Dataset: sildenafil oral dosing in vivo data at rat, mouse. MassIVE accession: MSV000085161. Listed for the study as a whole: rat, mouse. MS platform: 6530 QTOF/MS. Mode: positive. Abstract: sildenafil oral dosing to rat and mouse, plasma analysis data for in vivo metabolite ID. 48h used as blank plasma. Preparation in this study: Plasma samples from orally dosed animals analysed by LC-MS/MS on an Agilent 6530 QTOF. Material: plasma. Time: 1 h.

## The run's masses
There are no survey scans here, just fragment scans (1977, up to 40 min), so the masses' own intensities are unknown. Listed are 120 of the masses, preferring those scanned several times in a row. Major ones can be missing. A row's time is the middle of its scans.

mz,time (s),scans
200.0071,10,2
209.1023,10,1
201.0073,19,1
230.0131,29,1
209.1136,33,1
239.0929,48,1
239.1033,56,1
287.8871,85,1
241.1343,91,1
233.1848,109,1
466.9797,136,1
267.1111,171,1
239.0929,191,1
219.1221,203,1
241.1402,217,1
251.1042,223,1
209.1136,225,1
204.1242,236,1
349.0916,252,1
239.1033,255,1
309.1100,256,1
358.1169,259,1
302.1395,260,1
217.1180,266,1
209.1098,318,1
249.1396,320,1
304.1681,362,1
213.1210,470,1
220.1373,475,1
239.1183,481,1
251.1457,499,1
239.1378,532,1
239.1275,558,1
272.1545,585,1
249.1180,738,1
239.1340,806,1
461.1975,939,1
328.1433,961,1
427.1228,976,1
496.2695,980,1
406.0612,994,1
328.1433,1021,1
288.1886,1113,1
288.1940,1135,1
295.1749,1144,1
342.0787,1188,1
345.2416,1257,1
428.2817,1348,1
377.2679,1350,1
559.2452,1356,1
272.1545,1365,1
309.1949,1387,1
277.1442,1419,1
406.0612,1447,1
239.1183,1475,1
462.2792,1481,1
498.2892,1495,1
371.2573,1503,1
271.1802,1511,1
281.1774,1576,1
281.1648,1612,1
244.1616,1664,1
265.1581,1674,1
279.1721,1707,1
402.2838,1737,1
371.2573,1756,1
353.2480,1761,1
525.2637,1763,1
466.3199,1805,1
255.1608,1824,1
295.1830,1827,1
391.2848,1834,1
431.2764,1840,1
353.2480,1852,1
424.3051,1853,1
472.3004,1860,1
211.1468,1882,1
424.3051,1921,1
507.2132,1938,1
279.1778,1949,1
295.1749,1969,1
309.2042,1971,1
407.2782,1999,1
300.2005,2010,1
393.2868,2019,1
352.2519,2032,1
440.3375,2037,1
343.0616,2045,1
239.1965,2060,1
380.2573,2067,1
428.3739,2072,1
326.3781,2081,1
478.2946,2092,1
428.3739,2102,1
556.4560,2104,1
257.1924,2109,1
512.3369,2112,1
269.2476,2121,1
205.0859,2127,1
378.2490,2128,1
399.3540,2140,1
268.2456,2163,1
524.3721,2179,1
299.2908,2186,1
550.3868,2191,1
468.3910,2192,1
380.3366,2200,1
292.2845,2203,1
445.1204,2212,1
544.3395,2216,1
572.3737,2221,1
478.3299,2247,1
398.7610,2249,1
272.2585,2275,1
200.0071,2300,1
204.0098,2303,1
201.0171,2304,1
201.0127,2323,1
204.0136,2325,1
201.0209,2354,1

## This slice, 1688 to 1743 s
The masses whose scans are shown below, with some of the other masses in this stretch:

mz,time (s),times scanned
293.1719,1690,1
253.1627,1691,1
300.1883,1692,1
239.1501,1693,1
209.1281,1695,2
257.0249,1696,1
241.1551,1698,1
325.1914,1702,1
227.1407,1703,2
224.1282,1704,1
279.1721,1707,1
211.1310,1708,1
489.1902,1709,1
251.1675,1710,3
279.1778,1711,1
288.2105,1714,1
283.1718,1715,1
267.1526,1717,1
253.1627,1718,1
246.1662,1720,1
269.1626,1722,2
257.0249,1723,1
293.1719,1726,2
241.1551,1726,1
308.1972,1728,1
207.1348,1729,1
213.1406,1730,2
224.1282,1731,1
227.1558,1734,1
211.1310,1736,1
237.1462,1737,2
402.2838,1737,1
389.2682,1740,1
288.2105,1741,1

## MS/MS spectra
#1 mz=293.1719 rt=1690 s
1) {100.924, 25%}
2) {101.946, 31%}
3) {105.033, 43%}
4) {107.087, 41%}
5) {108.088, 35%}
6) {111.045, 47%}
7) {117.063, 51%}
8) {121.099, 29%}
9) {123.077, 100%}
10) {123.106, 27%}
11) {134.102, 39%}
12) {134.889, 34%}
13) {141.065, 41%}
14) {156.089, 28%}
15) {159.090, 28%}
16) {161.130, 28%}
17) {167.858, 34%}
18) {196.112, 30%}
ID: Precursor loses C5H8O4 to 161.130. Fragments with one fitting formula: 111.045 C6H7O2+.

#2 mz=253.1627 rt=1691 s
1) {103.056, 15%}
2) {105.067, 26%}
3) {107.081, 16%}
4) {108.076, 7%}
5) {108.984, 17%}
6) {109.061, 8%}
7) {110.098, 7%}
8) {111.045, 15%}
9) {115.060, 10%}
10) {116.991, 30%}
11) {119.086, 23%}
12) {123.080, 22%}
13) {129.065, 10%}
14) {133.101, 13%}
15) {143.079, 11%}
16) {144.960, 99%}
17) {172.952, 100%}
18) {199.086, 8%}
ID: Fragments with one fitting formula: 133.101 C10H13+, 119.086 C9H11+, 107.081 C3H11N2O2+.

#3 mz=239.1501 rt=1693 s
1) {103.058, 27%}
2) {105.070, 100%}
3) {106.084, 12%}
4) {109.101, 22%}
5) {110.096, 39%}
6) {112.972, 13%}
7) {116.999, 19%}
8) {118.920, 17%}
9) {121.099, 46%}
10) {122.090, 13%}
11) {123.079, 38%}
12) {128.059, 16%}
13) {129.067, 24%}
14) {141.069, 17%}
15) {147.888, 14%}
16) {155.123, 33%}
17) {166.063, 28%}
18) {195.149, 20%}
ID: Tentative composition C11H19N4O2+. The call may need more than this one scan.

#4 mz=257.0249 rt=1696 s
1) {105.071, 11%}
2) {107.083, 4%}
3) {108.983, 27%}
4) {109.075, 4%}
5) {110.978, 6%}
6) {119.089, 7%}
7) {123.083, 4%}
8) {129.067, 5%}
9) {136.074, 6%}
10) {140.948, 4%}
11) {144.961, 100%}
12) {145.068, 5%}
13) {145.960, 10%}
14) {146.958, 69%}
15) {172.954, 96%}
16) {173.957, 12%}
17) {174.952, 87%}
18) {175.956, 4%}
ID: Reads as inorganic or metal-containing ion.

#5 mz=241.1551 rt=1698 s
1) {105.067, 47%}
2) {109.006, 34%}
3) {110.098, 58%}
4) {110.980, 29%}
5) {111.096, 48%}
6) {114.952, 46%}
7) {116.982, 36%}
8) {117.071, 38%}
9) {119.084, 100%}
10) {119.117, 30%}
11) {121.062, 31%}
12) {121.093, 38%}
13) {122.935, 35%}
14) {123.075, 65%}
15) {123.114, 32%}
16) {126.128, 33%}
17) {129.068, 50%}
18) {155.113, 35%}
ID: Tentative composition C12H21N2O3+. Much of the strong signal is not assigned to this ion.

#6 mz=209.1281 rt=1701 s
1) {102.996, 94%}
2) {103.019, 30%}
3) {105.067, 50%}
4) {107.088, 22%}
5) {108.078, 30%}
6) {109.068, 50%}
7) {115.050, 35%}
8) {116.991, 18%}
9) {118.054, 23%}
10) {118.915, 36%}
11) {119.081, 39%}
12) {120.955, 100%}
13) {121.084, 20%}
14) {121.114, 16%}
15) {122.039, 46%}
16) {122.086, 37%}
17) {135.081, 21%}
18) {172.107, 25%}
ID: Fragments with one fitting formula: 135.081 C9H11O+, 115.050 C4H7N2O2+.

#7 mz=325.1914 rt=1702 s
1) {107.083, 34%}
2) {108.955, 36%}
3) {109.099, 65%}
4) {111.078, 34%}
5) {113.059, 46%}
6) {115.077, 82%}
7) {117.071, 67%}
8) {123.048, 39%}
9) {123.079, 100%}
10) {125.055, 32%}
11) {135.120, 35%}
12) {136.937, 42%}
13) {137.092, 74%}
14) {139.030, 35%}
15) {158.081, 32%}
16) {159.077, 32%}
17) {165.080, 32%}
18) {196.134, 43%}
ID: Unknown.

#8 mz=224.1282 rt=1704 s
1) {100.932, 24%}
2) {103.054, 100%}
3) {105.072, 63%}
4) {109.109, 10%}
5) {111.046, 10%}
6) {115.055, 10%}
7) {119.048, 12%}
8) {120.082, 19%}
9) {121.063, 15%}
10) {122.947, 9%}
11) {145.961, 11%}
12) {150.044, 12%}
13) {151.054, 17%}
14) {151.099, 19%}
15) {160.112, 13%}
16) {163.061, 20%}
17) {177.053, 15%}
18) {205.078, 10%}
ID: Tentative composition C12H18NO3+.

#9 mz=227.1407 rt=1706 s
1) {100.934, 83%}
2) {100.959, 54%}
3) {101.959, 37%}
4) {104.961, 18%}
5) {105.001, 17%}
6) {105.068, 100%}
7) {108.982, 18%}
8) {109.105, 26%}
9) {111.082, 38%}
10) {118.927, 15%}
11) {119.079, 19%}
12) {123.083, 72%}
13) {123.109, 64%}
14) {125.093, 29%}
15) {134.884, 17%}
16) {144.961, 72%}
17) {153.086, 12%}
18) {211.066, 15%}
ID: Not annotated.

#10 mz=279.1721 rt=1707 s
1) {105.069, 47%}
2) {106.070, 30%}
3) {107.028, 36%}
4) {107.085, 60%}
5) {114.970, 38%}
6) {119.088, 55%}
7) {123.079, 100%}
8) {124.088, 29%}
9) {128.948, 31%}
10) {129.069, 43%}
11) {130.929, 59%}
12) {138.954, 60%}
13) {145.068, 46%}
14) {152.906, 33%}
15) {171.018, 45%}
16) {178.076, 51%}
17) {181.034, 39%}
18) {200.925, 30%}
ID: No confident match or formula.

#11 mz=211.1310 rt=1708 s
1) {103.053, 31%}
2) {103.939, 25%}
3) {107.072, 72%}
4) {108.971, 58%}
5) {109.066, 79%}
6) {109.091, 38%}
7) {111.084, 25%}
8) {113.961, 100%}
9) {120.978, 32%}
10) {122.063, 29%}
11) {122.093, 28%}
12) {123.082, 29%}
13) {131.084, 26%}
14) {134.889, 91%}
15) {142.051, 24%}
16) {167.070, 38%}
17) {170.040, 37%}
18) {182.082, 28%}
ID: No confident match or formula.

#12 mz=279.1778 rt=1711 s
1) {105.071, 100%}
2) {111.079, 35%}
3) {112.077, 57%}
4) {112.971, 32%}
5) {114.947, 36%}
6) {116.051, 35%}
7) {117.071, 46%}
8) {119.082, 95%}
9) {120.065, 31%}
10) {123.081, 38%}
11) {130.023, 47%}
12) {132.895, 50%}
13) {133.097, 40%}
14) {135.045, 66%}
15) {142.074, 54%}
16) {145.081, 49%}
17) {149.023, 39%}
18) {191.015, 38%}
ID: Fragments with one fitting formula: 133.097 C5H13N2O2+, 119.082 C4H11N2O2+, 105.071 C8H9+.

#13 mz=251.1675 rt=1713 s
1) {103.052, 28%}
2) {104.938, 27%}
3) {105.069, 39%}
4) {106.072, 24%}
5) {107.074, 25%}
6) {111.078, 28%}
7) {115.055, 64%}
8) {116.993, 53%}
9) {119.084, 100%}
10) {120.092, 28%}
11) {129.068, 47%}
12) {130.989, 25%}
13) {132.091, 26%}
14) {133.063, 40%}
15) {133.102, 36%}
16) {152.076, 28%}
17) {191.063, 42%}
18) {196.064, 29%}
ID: Unassigned.

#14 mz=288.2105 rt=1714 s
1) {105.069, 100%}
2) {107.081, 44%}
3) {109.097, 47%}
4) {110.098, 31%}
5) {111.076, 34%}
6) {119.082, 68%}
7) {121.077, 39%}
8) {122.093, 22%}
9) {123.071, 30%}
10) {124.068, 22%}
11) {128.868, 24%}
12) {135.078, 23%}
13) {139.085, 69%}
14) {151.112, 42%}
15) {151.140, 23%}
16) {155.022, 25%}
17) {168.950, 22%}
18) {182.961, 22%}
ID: Unassigned.

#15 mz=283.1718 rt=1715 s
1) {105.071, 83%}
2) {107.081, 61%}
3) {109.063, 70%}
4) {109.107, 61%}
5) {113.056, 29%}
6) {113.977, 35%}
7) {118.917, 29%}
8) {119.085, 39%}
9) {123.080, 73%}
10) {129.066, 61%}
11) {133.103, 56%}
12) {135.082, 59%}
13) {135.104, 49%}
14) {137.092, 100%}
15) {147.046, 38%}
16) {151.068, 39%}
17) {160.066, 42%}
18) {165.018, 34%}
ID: Fragments with one fitting formula: 119.085 C9H11+, 107.081 C3H11N2O2+, 105.071 C8H9+.

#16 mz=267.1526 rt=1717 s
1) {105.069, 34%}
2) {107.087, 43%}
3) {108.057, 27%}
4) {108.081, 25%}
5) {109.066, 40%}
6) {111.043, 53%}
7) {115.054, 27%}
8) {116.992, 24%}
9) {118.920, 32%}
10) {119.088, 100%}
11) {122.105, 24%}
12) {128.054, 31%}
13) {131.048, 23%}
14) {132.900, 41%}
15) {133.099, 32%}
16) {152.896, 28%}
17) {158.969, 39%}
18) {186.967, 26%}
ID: Fragments with one fitting formula: 108.081 C7H10N+, 105.069 C8H9+.

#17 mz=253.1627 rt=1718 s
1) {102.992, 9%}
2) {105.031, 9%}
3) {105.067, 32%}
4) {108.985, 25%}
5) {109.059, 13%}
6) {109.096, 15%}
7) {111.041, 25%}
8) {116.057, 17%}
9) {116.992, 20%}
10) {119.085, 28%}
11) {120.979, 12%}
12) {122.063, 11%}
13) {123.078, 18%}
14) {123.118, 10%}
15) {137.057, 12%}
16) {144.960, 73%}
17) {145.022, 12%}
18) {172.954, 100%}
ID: Fragments with one fitting formula: 119.085 C9H11+.

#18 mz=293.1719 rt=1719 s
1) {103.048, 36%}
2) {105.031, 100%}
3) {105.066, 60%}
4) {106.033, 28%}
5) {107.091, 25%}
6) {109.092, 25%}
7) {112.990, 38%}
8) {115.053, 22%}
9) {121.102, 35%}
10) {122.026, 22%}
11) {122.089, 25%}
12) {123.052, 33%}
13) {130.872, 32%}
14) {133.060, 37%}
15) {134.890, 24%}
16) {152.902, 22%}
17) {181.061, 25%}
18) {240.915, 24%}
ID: Fragments with one fitting formula: 121.102 C9H13+, 105.066 C3H9N2O2+.

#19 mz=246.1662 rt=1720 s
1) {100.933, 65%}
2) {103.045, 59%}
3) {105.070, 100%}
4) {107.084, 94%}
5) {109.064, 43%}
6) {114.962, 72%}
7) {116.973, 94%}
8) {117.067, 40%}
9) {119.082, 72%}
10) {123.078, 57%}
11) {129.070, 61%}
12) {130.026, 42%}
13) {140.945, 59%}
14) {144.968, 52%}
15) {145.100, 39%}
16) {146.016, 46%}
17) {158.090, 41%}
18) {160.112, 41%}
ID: Unknown.

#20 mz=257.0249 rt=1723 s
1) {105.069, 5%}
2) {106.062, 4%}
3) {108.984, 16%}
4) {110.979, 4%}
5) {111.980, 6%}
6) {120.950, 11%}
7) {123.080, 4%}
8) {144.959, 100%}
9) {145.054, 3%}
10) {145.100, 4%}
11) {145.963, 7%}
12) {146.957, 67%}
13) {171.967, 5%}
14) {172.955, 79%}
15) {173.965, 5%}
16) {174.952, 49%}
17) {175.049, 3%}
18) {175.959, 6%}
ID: Reads as inorganic or metal-containing ion.

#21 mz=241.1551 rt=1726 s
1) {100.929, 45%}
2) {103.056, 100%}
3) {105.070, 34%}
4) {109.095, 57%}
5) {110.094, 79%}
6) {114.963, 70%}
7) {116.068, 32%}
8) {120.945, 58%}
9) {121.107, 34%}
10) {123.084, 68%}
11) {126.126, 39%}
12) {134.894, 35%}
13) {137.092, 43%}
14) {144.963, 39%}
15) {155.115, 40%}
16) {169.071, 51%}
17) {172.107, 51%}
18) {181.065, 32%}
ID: Tentative composition C12H21N2O3+. Much of the strong signal is not assigned to this ion.

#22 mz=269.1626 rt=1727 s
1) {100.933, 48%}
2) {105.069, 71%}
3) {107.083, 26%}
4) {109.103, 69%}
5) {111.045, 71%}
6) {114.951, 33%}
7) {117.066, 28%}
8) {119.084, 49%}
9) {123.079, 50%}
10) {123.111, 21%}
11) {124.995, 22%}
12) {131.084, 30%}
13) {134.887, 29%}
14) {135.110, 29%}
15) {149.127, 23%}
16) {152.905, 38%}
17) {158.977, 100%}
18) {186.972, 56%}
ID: Fragments with one fitting formula: 117.066 C4H9N2O2+.

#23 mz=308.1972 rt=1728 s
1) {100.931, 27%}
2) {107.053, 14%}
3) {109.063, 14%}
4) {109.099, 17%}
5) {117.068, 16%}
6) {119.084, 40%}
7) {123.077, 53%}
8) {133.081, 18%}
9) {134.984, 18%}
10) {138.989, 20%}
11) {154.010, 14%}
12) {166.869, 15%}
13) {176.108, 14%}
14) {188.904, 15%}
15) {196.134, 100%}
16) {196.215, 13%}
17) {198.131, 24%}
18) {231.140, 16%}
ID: Tentative composition C16H26N3O3+. Much of the strong signal is not assigned to this ion.

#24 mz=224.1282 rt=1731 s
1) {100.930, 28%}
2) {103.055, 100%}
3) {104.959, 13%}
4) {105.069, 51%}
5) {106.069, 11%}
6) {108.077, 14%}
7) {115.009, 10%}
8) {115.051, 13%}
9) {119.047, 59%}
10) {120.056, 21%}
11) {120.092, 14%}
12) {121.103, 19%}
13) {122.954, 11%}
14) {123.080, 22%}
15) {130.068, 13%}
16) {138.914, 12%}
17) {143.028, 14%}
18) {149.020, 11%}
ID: Composition C12H18NO3+; not identified further. Much of the strong signal is not assigned to this ion.

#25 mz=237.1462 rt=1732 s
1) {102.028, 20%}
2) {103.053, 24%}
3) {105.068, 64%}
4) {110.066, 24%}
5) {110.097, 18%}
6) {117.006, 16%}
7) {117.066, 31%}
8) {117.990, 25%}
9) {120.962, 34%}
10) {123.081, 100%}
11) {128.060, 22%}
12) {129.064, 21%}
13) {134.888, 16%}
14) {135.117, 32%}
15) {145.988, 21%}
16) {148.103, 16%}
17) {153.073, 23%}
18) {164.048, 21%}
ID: Tentative composition C12H22NaO3+. Much of the strong signal is not assigned to this ion.

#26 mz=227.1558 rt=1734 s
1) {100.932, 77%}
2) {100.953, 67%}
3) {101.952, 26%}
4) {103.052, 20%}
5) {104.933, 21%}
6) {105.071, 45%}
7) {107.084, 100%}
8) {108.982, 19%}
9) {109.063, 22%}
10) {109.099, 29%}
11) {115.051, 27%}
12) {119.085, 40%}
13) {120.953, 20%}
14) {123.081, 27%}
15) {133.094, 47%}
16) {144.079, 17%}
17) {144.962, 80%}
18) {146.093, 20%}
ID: Unassigned.

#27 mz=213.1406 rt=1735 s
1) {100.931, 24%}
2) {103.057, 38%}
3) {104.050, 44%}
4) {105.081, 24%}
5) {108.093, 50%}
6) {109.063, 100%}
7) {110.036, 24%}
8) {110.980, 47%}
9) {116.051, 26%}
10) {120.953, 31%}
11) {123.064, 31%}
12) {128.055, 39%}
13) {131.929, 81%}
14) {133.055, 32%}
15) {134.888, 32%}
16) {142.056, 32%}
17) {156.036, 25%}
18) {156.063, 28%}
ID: Fragments with one fitting formula: 104.050 C7H6N+.

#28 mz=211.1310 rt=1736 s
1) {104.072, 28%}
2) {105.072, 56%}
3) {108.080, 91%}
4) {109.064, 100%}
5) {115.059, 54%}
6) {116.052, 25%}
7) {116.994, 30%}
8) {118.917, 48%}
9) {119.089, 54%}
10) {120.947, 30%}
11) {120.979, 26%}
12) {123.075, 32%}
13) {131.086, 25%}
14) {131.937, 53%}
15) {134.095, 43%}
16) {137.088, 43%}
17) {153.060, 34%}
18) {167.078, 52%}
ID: Not annotated.

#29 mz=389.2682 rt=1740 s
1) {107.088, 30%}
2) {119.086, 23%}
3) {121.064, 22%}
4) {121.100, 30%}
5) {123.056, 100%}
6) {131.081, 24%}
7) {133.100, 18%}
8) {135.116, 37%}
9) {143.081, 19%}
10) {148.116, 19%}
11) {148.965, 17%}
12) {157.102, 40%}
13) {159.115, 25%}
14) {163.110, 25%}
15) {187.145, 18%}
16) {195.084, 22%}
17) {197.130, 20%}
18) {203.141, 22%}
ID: Tentative composition C24H37O4+. Much of the strong signal is not assigned to this ion.

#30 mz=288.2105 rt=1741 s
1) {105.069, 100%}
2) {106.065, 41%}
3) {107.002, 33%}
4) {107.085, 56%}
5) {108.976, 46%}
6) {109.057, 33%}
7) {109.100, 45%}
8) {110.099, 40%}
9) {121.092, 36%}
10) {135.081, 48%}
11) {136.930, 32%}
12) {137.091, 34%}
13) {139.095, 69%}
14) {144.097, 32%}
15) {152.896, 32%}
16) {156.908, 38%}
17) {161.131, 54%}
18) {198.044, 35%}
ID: Not annotated.

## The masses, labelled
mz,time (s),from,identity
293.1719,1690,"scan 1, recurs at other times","unlabelled (perhaps background, or a peak's tail)"
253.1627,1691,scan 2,unlabelled
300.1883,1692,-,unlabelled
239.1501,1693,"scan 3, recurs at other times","tentatively C11H19N4O2+ (perhaps background, or a peak's tail)"
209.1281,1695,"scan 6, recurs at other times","unlabelled (perhaps background, or a peak's tail)"
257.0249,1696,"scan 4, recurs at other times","probably an inorganic or metal-containing ion (perhaps background, or a peak's tail)"
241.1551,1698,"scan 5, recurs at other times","tentatively C12H21N2O3+ (the spectrum may be mixed) (perhaps background, or a peak's tail)"
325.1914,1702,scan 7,unlabelled
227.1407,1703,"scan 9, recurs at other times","unlabelled (perhaps background, or a peak's tail)"
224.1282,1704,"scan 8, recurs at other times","tentatively C12H18NO3+ (perhaps background, or a peak's tail)"
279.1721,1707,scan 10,unlabelled
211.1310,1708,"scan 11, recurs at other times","unlabelled (perhaps background, or a peak's tail)"
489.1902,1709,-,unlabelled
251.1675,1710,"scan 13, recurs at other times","unlabelled (perhaps background, or a peak's tail)"
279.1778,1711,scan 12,unlabelled
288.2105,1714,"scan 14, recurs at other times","unlabelled (perhaps background, or a peak's tail)"
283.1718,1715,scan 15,unlabelled
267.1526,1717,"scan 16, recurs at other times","unlabelled (perhaps background, or a peak's tail)"
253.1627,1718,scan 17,unlabelled
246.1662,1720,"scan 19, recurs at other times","unlabelled (perhaps background, or a peak's tail)"
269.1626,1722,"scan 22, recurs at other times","unlabelled (perhaps background, or a peak's tail)"
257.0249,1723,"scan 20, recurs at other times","probably an inorganic or metal-containing ion (perhaps background, or a peak's tail)"
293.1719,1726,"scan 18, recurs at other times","unlabelled (perhaps background, or a peak's tail)"
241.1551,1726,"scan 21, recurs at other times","tentatively C12H21N2O3+ (the spectrum may be mixed) (perhaps background, or a peak's tail)"
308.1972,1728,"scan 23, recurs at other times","tentatively C16H26N3O3+ (the spectrum may be mixed) (perhaps background, or a peak's tail)"
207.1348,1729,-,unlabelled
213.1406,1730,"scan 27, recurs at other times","unlabelled (perhaps background, or a peak's tail)"
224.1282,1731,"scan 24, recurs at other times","probably C12H18NO3+ (the spectrum may be mixed) (perhaps background, or a peak's tail)"
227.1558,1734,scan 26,unlabelled
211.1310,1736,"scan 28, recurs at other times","unlabelled (perhaps background, or a peak's tail)"
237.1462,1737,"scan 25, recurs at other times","tentatively C12H22NaO3+ (the spectrum may be mixed) (perhaps background, or a peak's tail)"
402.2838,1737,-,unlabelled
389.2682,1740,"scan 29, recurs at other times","tentatively C24H37O4+ (the spectrum may be mixed) (perhaps background, or a peak's tail)"
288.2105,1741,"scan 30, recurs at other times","unlabelled (perhaps background, or a peak's tail)"